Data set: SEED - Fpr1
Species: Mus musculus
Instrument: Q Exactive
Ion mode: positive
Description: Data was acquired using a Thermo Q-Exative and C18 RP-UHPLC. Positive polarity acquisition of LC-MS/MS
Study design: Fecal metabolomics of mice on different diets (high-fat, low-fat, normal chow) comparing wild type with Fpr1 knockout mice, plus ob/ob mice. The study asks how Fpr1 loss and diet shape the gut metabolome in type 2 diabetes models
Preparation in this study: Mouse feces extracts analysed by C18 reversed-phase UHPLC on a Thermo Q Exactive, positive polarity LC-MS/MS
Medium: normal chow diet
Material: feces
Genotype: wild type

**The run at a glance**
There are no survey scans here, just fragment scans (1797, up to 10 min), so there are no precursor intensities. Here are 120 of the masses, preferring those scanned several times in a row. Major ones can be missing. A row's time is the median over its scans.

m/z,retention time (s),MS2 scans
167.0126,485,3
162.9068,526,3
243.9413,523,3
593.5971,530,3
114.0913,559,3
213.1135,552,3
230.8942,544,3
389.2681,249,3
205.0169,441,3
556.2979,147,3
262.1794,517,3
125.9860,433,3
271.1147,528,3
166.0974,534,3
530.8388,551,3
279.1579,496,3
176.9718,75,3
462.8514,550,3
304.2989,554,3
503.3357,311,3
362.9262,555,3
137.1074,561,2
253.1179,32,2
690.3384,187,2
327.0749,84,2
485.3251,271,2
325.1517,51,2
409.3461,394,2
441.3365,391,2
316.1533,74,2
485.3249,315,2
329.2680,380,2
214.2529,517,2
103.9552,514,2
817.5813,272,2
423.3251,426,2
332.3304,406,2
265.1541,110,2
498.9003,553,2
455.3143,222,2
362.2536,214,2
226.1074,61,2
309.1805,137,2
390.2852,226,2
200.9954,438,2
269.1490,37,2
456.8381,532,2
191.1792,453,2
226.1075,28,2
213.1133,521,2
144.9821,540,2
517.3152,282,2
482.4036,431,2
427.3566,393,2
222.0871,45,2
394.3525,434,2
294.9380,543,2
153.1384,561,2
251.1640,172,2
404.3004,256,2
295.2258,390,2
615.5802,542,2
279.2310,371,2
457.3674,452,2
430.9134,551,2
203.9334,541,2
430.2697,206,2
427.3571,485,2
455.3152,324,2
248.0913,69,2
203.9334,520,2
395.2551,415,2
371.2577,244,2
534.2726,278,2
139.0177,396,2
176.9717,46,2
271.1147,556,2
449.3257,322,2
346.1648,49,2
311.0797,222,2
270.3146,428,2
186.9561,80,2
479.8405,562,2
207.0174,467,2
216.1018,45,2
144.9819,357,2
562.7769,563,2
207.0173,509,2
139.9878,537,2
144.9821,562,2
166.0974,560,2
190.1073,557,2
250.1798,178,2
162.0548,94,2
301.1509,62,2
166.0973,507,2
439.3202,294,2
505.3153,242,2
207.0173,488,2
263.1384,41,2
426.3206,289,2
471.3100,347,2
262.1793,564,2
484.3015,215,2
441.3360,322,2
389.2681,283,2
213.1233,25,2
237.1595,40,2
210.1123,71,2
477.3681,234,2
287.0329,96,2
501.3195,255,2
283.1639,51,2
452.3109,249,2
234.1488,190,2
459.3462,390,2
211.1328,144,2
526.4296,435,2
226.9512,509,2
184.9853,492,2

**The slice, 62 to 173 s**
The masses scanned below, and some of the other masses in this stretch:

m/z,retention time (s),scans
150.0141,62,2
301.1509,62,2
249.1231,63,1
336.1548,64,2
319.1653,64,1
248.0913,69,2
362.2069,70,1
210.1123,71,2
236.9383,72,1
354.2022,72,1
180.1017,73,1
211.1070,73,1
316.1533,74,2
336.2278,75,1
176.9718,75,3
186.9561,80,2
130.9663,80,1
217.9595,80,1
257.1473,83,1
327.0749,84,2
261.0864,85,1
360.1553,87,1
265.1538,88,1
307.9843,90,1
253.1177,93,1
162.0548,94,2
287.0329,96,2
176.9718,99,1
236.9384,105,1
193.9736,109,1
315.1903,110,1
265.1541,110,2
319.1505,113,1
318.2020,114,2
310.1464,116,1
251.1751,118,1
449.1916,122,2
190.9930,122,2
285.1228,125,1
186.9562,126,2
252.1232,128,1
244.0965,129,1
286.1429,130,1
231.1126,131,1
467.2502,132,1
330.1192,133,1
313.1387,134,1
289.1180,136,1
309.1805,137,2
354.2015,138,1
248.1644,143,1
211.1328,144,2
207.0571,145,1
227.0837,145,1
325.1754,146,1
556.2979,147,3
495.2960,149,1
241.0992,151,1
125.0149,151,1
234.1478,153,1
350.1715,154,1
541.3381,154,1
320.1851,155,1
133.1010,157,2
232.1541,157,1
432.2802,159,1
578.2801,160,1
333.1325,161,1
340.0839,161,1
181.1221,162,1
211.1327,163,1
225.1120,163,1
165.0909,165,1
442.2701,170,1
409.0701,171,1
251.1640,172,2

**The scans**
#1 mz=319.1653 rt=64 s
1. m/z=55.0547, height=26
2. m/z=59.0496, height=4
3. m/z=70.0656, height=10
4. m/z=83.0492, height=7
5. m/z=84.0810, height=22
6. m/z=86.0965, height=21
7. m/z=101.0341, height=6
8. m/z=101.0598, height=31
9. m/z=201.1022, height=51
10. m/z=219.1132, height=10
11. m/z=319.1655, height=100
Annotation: Tentative composition C17H23N2O4+. This scan alone may not settle the call.
Peak assignments:
  319.1655 C17H23N2O4+ precursor
  219.1132 C12H15N2O2+ (loss of C5H8O2)
  201.1022 C12H13N2O+ (loss of C5H10O3)
  101.0598 C5H9O2+
  101.0341 C3H5N2O2+
  86.0965 C5H12N+
  84.0810 C5H10N+
  83.0492 C5H7O+
  70.0656 C4H8N+
  59.0496 C3H7O+
  55.0547 C4H7+

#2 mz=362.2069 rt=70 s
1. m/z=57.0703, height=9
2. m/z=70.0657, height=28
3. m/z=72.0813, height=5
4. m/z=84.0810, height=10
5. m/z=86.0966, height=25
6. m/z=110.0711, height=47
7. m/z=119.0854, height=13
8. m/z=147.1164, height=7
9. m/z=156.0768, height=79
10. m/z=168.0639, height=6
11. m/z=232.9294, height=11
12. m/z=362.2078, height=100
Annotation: Ranked ion formulas (unconfirmed): C19H28N3O4+ 0.79. If right, neutral C19H27N3O4, [M+H]+. Under C19H28N3O4+: assigned product ions: 156.0768 C6H10N3O2+, 147.1164 C11H15+, 119.0854 C9H11+, 110.0711 C5H8N3+, 86.0966 C5H12N+, 84.0810 C5H10N+, 72.0813 C4H10N+, 70.0657 C4H8N+, 57.0703 C4H9+. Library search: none.

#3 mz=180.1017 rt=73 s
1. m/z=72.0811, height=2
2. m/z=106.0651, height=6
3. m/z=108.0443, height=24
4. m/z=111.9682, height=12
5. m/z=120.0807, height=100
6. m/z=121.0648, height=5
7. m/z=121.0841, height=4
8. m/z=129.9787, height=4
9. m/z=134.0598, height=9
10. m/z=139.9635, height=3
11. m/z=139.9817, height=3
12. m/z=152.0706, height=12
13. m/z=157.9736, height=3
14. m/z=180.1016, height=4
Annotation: C10H14NO2+; most likely C10H13NO2 as [M+H]+. No structure assigned.
Peak assignments:
  180.1016 C10H14NO2+ precursor
  152.0706 C8H10NO2+ (loss of C2H4)
  134.0598 C8H8NO+ (loss of C2H6O)
  121.0648 C8H9O+ (loss of C2H5NO)
  120.0807 C8H10N+ (loss of C2H4O2)
  108.0443 C6H6NO+ (loss of C4H8O)
  106.0651 C7H8N+ (loss of C3H6O2)

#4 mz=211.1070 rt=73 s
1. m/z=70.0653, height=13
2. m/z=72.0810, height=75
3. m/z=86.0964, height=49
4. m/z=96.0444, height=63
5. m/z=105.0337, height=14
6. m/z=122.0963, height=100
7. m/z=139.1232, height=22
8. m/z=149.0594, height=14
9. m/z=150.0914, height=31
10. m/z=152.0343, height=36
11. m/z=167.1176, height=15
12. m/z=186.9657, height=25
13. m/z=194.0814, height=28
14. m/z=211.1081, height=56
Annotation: C10H15N2O3+; most likely C10H14N2O3 as [M+H]+. No structure assigned.
Peak assignments:
  211.1081 C10H15N2O3+ precursor
  194.0814 C10H12NO3+ (loss of NH3)
  167.1176 C9H15N2O+ (loss of CO2)
  152.0343 C7H6NO3+ (loss of C3H9N)
  150.0914 C9H12NO+ (loss of CH3NO2)
  149.0594 C9H9O2+ (loss of CH6N2O)
  139.1232 C8H15N2+ (loss of C2O3)
  122.0963 C8H12N+ (loss of C2H3NO3)
  105.0337 C7H5O+ (loss of C3H10N2O2)
  96.0444 C5H6NO+ (loss of C5H9NO2)
  86.0964 C5H12N+ (loss of C5H3NO3)
  72.0810 C4H10N+ (loss of C6H5NO3)
  70.0653 C4H8N+ (loss of C6H7NO3)
Chance of each structure for C10H14N2O3 [M+H]+:
  12% NCCCCn1c(C=O)ccc1C(=O)O (in silico)
  88% none of these

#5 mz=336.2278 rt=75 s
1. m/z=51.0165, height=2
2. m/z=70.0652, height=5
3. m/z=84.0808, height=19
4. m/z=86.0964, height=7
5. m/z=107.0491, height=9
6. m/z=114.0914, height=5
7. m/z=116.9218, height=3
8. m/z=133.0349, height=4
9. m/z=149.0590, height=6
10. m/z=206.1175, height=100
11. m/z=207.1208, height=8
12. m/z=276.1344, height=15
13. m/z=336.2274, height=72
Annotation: Tentative composition C18H30N3O3+.
Peak assignments:
  336.2274 C18H30N3O3+ precursor
  206.1175 C12H16NO2+ (loss of C6H14N2O)
  149.0590 C9H9O2+ (loss of C9H21N3O)
  114.0914 C6H12NO+
  107.0491 C7H7O+
  86.0964 C5H12N+
  84.0808 C5H10N+
  70.0652 C4H8N+
Chance of each structure for C18H29N3O3 [M+H]+:
  17% CC(=O)NCCCCNCCCNC(=O)CCc1ccc(O)cc1 (in silico)
  83% none of these

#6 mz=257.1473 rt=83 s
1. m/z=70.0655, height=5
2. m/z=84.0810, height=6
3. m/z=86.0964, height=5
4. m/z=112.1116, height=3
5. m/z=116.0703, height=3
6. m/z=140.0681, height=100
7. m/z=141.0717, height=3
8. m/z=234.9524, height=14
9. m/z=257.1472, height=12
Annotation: The ion is C10H22N2NaO4+. Class: Carboxylic acids and derivatives.
Peak assignments:
  257.1472 C10H22N2NaO4+ precursor
  140.0681 C5H11NNaO2+ (loss of C5H11NO2)
  86.0964 C5H12N+ (loss of C5H10NNaO4)
  84.0810 C5H10N+ (loss of C5H12NNaO4)
  70.0655 C4H8N+ (loss of C6H14NNaO4)

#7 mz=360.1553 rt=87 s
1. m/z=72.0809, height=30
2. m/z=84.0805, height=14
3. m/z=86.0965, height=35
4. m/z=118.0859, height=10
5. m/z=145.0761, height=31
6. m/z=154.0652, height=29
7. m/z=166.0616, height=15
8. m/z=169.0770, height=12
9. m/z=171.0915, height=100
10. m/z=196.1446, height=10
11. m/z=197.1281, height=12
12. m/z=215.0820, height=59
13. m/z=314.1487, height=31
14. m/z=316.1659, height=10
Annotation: C18H22N3O5+; most likely C18H21N3O5 as [M+H]+. No structure assigned.
Peak assignments:
  316.1659 C17H22N3O3+ (loss of CO2)
  314.1487 C17H20N3O3+ (loss of CH2O2)
  215.0820 C12H11N2O2+ (loss of C6H11NO3)
  197.1281 C10H17N2O2+ (loss of C8H5NO3)
  196.1446 C10H18N3O+ (loss of C8H4O4)
  171.0915 C11H11N2+ (loss of C7H11NO5)
  166.0616 C7H8N3O2+ (loss of C11H14O3)
  154.0652 C11H8N+
  145.0761 C9H9N2+
  118.0859 C5H12NO2+
  86.0965 C5H12N+
  84.0805 C5H10N+
  72.0809 C4H10N+
Chance of each structure for C18H21N3O5 [M+H]+:
  10% CC(C)C(NC(=O)C1Cc2c([nH]c3ccccc23)C(C(=O)O)N1)C(=O)O (in silico)
  90% none of these

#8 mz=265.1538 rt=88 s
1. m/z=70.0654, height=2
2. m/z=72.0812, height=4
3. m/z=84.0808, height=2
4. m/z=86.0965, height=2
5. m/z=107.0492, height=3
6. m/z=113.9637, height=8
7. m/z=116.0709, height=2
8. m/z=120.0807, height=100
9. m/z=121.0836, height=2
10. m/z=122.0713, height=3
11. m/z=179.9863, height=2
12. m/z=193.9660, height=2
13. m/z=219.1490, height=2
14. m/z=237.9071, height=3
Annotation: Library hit: Phenylalanylvaline; C14H20N2O3; [M+H]+; CC(C)C(NC(=O)C(N)Cc1ccccc1)C(=O)O. Belongs to Organic acids and derivatives / Carboxylic acids and derivatives.
Peak assignments:
  219.1490 C13H19N2O+ (loss of CH2O2)
  120.0807 C8H10N+ phenylalanine immonium
  86.0965 C5H12N+ (loss of C9H9NO3)
  84.0808 C5H10N+ (loss of C9H11NO3)
  72.0812 C4H10N+ valine immonium
  70.0654 C4H8N+ (loss of C10H13NO3)

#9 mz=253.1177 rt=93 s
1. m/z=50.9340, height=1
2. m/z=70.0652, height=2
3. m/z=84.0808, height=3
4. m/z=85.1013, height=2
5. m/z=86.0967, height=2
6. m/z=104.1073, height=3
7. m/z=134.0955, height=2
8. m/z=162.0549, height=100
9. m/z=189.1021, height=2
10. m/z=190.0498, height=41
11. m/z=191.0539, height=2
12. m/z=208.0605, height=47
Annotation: C12H17N2O4+; most likely C12H13NO4 as [M+NH4]+. No structure assigned.
Peak assignments:
  208.0605 C10H10NO4+ (loss of C2H7N)
  190.0498 C10H8NO3+
  162.0549 C9H8NO2+ (loss of C3H9NO2)

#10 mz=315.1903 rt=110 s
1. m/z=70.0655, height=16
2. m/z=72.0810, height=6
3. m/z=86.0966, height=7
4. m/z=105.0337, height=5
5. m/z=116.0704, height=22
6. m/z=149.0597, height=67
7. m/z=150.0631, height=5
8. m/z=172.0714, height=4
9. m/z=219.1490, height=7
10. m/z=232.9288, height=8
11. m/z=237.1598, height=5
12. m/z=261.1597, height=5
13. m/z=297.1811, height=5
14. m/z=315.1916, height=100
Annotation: Tentative composition C15H27N2O5+.
Peak assignments:
  315.1916 C15H27N2O5+ precursor
  297.1811 C15H25N2O4+ (loss of H2O)
  261.1597 C15H21N2O2+ (loss of 3 H2O)
  237.1598 C13H21N2O2+ (loss of C2H6O3)
  219.1490 C13H19N2O+
  149.0597 C9H9O2+
  116.0704 C5H10NO2+ (loss of C10H17NO3)
  105.0337 C7H5O+
  86.0966 C5H12N+
  72.0810 C4H10N+
  70.0655 C4H8N+

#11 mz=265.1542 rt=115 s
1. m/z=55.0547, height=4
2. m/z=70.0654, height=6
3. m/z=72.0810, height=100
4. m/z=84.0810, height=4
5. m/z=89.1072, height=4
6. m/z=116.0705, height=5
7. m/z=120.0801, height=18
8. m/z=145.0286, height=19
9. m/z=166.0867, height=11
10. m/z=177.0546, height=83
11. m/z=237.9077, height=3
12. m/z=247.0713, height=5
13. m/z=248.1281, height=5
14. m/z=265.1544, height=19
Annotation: The ion is C14H21N2O3+. Class: Cinnamic acids and derivatives.
Peak assignments:
  265.1544 C14H21N2O3+ precursor
  248.1281 C14H18NO3+ (loss of NH3)
  177.0546 C10H9O3+ (loss of C4H12N2)
  166.0867 C9H12NO2+ (loss of C5H9NO)
  145.0286 C9H5O2+
  120.0801 C8H10N+ (loss of C6H11NO3)
  116.0705 C5H10NO2+ (loss of C9H11NO)
  72.0810 C4H10N+ (loss of C10H11NO3)
  70.0654 C4H8N+ (loss of C10H13NO3)

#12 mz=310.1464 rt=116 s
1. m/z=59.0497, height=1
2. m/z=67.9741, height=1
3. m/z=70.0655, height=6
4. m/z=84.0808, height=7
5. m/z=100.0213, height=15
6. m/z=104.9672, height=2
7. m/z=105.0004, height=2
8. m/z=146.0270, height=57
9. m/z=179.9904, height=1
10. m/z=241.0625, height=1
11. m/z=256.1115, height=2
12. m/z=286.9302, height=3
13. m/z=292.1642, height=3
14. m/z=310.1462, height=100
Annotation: Level 4: C16H23NO3S | [M+H]+.
Peak assignments:
  310.1462 C16H24NO3S+ precursor
  146.0270 C5H8NO2S+ (loss of C11H16O)
  105.0004 C3H5O2S+
  100.0213 C4H6NS+
  84.0808 C5H10N+
  70.0655 C4H8N+

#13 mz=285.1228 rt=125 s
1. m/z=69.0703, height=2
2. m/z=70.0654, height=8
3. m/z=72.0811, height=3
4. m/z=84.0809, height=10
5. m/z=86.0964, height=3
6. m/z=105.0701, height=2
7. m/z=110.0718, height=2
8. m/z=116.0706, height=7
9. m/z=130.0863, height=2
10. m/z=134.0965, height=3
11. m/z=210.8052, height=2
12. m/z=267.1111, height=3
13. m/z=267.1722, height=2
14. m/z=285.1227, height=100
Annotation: Tentative composition C16H17N2O3+. This ion alone may not settle the call.
Peak assignments:
  285.1227 C16H17N2O3+ precursor
  134.0965 C9H12N+ (loss of C7H5NO3)
  130.0863 C6H12NO2+ (loss of C10H5NO)
  116.0706 C5H10NO2+ (loss of C11H7NO)
  105.0701 C8H9+ (loss of C8H8N2O3)
  84.0809 C5H10N+
  72.0811 C4H10N+
  70.0654 C4H8N+
  69.0703 C5H9+

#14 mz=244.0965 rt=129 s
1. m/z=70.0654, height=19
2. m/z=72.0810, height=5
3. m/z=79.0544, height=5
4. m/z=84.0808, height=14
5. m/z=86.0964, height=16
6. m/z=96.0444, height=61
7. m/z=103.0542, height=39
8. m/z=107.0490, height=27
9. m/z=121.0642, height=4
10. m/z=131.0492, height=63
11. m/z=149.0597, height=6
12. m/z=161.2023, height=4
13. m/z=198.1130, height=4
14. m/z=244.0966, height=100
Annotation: The ion is C14H14NO3+.
Peak assignments:
  244.0966 C14H14NO3+ precursor
  149.0597 C9H9O2+ (loss of C5H5NO)
  131.0492 C9H7O+ (loss of C5H7NO2)
  121.0642 C8H9O+ (loss of C6H5NO2)
  107.0490 C7H7O+ (loss of C7H7NO2)
  103.0542 C8H7+ (loss of C6H7NO3)
  96.0444 C5H6NO+ (loss of C9H8O2)
  79.0544 C6H7+ (loss of C8H7NO3)
  70.0654 C4H8N+ (loss of C10H6O3)

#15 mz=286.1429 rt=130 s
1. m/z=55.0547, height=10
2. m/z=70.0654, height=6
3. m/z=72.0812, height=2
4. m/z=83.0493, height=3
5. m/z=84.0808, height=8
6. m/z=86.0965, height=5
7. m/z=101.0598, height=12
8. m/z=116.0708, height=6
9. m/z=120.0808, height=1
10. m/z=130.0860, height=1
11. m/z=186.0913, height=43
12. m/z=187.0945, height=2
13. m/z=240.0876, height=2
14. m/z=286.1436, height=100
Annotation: The ion is C17H20NO3+.
Peak assignments:
  286.1436 C17H20NO3+ precursor
  186.0913 C12H12NO+ (loss of C5H8O2)
  116.0708 C5H10NO2+ (loss of C12H10O)
  101.0598 C5H9O2+ (loss of C12H11NO)
  86.0965 C5H12N+
  84.0808 C5H10N+
  83.0493 C5H7O+
  70.0654 C4H8N+
  55.0547 C4H7+

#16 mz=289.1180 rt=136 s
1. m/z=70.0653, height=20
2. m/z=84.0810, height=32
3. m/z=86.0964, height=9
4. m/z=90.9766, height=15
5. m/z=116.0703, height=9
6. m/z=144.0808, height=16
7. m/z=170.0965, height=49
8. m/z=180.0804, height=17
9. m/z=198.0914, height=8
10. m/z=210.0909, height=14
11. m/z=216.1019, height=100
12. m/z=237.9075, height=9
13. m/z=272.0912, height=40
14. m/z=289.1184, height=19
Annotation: The ion is C15H17N2O4+. Class: Harmala alkaloids.
Peak assignments:
  289.1184 C15H17N2O4+ precursor
  272.0912 C15H14NO4+ (loss of NH3)
  216.1019 C13H14NO2+ (loss of C2H3NO2)
  210.0909 C14H12NO+ (loss of CH5NO3)
  198.0914 C13H12NO+ (loss of C2H5NO3)
  180.0804 C13H10N+ (loss of C2H7NO4)
  170.0965 C12H12N+ (loss of C3H5NO4)
  144.0808 C10H10N+ (loss of C5H7NO4)
  116.0703 C5H10NO2+ (loss of C10H7NO2)
  86.0964 C5H12N+
  84.0810 C5H10N+
  70.0653 C4H8N+

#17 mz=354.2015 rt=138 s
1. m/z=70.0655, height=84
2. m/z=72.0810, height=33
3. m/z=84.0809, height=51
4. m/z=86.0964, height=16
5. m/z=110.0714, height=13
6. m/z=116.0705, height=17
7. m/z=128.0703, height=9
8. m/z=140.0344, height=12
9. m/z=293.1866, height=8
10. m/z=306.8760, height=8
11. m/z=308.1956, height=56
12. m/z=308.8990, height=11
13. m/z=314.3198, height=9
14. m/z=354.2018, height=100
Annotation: Best formula C17H27N3O5 as [M+H]+; not identified further.
Peak assignments:
  354.2018 C17H28N3O5+ precursor
  308.1956 C16H26N3O3+ (loss of CH2O2)
  293.1866 C16H25N2O3+ (loss of CH3NO2)
  140.0344 C6H6NO3+
  128.0703 C6H10NO2+
  116.0705 C5H10NO2+
  110.0714 C5H8N3+
  86.0964 C5H12N+
  84.0809 C5H10N+
  72.0810 C4H10N+
  70.0655 C4H8N+

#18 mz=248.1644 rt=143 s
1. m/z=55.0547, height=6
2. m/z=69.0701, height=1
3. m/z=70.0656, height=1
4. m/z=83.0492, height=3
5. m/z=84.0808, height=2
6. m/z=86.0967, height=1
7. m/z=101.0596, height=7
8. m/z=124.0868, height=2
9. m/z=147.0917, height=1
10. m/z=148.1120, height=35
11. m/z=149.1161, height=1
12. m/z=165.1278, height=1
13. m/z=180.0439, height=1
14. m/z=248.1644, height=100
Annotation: The ion is C15H22NO2+.
Peak assignments:
  248.1644 C15H22NO2+ precursor
  148.1120 C10H14N+ (loss of C5H8O2)
  101.0596 C5H9O2+ (loss of C10H13N)
  84.0808 C5H10N+ (loss of C10H12O2)
  83.0492 C5H7O+ (loss of C10H15NO)
  55.0547 C4H7+ (loss of C11H15NO2)

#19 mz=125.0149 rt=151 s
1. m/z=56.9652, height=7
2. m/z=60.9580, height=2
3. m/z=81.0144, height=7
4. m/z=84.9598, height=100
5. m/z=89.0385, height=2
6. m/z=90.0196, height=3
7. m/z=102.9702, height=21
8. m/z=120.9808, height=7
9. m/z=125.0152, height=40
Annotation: Likely inorganic or metal-containing ion.

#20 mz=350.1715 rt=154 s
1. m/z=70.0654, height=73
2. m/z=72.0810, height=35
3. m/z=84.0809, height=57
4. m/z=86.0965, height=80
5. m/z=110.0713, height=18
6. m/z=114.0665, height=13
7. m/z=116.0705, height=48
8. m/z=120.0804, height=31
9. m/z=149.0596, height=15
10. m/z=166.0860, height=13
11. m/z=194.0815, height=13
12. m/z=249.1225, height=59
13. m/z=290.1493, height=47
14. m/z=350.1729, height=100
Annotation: Tentative composition C17H24N3O5+. This scan alone may not settle the call.
Peak assignments:
  350.1729 C17H24N3O5+ precursor
  290.1493 C15H20N3O3+ (loss of C2H4O2)
  249.1225 C13H17N2O3+ (loss of C4H7NO2)
  194.0815 C10H12NO3+ (loss of C7H12N2O2)
  166.0860 C9H12NO2+ (loss of C8H12N2O3)
  149.0596 C9H9O2+
  120.0804 C8H10N+
  116.0705 C5H10NO2+
  114.0665 C4H8N3O+
  110.0713 C5H8N3+
  86.0965 C5H12N+
  84.0809 C5H10N+
  72.0810 C4H10N+
  70.0654 C4H8N+

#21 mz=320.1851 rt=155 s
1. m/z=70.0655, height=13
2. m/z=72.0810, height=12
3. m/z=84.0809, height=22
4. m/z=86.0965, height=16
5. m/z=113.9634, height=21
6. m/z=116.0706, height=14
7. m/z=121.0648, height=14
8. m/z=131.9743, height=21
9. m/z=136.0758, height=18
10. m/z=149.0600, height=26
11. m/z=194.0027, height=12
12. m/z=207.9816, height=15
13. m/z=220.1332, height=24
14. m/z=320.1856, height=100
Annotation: C18H26NO4+; most likely C18H25NO4 as [M+H]+. No structure assigned.
Peak assignments:
  320.1856 C18H26NO4+ precursor
  220.1332 C13H18NO2+ (loss of C5H8O2)
  149.0600 C9H9O2+ (loss of C9H17NO2)
  136.0758 C8H10NO+ (loss of C10H16O3)
  121.0648 C8H9O+ (loss of C10H17NO3)
  116.0706 C5H10NO2+
  86.0965 C5H12N+
  84.0809 C5H10N+
  72.0810 C4H10N+
  70.0655 C4H8N+
Chance of each structure:
  10% Propanidid, CCCOC(=O)Cc1ccc(OCC(=O)N(CC)CC)c(OC)c1 as [M+H-H2O]+
  5% Cc1ccc2c(c1CC1CCCN1C(=O)OC(C)(C)C)OCO2 as [M+H]+
  5% Cc1ccc2c(c1)OC(C1CCCN1C(=O)OC(C)(C)C)CO2 as [M+H]+
  80% none of these

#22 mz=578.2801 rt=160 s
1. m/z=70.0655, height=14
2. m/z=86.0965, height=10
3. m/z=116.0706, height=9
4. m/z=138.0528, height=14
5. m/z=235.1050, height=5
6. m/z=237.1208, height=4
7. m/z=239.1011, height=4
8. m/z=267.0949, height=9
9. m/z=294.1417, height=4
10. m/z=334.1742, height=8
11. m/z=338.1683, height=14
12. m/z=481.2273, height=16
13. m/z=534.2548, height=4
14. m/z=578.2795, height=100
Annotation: C25H41N5NaO9+; most likely C25H41N5O9 as [M+Na]+. No structure assigned.
Peak assignments:
  578.2795 C25H41N5NaO9+ precursor
  334.1742 C15H25N3NaO4+
  267.0949 C10H16N2NaO5+
  237.1208 C10H18N2NaO3+
  235.1050 C10H16N2NaO3+
  138.0528 C5H9NNaO2+
  116.0706 C5H10NO2+
  86.0965 C5H12N+
  70.0655 C4H8N+

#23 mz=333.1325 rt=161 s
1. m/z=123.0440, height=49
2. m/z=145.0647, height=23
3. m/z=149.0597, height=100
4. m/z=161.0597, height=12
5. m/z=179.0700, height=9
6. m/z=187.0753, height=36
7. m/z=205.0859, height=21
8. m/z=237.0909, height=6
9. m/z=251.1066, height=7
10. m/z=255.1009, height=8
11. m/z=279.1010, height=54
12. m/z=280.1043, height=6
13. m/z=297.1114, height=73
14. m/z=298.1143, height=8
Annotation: The ion is C18H21O6+.
Peak assignments:
  297.1114 C18H17O4+ (loss of 2 H2O)
  279.1010 C18H15O3+ (loss of 3 H2O)
  255.1009 C16H15O3+ (loss of C2H6O3)
  251.1066 C17H15O2+
  237.0909 C16H13O2+
  205.0859 C12H13O3+ (loss of C6H8O3)
  187.0753 C12H11O2+ (loss of C6H10O4)
  179.0700 C10H11O3+ (loss of C8H10O3)
  161.0597 C10H9O2+ (loss of C8H12O4)
  149.0597 C9H9O2+ (loss of C9H12O4)
  145.0647 C10H9O+ (loss of C8H12O5)
  123.0440 C7H7O2+

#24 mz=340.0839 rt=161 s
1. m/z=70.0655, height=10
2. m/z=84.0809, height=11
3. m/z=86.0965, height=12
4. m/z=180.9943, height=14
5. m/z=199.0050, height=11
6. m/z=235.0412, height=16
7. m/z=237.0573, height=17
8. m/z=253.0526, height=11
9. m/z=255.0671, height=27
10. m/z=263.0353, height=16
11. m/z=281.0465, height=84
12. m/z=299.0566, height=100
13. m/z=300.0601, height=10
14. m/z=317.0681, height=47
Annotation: Fragments with one fitting formula: 86.0965 C5H12N+, 84.0809 C5H10N+, 70.0655 C4H8N+. No confident formula. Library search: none.

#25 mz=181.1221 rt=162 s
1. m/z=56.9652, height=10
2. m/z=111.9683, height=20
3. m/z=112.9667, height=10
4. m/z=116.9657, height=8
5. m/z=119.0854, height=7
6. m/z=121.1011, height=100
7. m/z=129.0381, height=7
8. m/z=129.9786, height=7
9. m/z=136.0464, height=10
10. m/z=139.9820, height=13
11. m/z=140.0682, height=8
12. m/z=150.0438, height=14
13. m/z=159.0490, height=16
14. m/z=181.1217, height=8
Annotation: The ion is C11H17O2+.
Peak assignments:
  181.1217 C11H17O2+ precursor
  121.1011 C9H13+ (loss of C2H4O2)
  119.0854 C9H11+ (loss of C2H6O2)

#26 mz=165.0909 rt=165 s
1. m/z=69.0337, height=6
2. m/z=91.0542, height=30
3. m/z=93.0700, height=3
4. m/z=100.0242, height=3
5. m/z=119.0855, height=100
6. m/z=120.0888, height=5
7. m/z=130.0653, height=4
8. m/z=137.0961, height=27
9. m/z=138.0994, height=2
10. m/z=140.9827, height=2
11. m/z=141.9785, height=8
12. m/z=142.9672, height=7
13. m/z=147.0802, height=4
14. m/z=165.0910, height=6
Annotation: The ion is C10H13O2+.
Peak assignments:
  165.0910 C10H13O2+ precursor
  147.0802 C10H11O+ (loss of H2O)
  137.0961 C9H13O+ (loss of CO)
  119.0855 C9H11+ (loss of CH2O2)
  91.0542 C7H7+ (loss of C3H6O2)
  69.0337 C4H5O+ (loss of C6H8O)

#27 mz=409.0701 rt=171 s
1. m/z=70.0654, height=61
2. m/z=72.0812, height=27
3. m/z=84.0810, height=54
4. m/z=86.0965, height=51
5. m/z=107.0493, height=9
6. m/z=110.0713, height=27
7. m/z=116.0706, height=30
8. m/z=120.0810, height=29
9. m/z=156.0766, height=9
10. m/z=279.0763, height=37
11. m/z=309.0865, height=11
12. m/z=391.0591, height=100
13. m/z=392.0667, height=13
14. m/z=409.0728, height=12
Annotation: Losses from the precursor: H2O to 391.0591. Fragments with one fitting formula: 156.0766 C6H10N3O2+, 120.0810 C8H10N+, 116.0706 C5H10NO2+, 110.0713 C5H8N3+, 107.0493 C7H7O+, 86.0965 C5H12N+, 84.0810 C5H10N+, 72.0812 C4H10N+, 70.0654 C4H8N+. Ranked ion formulas (unconfirmed): C17H17N2O8S+ 0.21. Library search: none.

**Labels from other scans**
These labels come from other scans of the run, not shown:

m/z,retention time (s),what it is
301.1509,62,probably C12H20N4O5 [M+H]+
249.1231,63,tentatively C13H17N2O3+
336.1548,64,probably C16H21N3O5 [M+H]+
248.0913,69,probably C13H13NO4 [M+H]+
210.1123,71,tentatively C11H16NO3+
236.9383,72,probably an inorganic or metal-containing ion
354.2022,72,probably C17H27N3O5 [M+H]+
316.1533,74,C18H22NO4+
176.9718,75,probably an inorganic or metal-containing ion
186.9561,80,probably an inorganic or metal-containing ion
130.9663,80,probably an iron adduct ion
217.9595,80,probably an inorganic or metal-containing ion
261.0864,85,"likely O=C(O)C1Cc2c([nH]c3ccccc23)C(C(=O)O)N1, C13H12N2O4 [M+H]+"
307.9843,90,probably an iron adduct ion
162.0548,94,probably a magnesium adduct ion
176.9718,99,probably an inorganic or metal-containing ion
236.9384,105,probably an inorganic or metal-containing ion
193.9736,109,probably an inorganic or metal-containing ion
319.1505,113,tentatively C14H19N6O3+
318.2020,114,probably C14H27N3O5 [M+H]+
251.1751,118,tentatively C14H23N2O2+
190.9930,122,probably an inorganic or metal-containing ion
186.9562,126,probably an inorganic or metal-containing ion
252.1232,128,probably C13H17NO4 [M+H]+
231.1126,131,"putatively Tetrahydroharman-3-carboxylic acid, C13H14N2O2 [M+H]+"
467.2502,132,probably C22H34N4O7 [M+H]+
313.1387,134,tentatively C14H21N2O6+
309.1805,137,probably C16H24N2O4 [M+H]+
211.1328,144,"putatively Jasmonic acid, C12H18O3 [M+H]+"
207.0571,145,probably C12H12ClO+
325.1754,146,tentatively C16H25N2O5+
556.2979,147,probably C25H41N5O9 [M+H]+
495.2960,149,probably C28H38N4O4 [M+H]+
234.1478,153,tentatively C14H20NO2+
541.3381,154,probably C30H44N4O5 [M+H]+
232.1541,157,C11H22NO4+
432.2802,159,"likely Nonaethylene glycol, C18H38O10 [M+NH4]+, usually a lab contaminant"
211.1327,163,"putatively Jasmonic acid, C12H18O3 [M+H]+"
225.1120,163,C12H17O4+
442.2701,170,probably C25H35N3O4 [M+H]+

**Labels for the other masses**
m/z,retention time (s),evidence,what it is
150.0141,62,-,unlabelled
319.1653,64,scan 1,tentatively C17H23N2O4+
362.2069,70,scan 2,unlabelled
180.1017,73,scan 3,probably C10H13NO2 [M+H]+
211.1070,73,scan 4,probably C10H14N2O3 [M+H]+
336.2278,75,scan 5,tentatively C18H30N3O3+
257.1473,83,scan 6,C10H22N2NaO4+
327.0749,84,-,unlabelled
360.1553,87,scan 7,probably C18H21N3O5 [M+H]+
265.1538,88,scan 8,"putatively Phenylalanylvaline, C14H20N2O3 [M+H]+"
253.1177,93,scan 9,probably C12H13NO4 [M+NH4]+
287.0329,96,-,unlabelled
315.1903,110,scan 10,tentatively C15H27N2O5+
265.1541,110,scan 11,C14H21N2O3+
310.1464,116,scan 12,probably C16H23NO3S [M+H]+
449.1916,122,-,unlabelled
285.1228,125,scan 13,tentatively C16H17N2O3+
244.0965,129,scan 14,C14H14NO3+
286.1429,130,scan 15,C17H20NO3+
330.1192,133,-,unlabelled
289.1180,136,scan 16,C15H17N2O4+
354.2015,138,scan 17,probably C17H27N3O5 [M+H]+
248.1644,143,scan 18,C15H22NO2+
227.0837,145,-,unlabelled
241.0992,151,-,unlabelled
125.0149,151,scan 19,probably an inorganic or metal-containing ion
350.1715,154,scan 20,tentatively C17H24N3O5+
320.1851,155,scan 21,probably C18H25NO4 [M+H]+
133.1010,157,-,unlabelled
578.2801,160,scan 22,probably C25H41N5O9 [M+Na]+
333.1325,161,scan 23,C18H21O6+
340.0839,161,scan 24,unlabelled
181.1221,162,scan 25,C11H17O2+
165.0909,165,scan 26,C10H13O2+
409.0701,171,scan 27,unlabelled
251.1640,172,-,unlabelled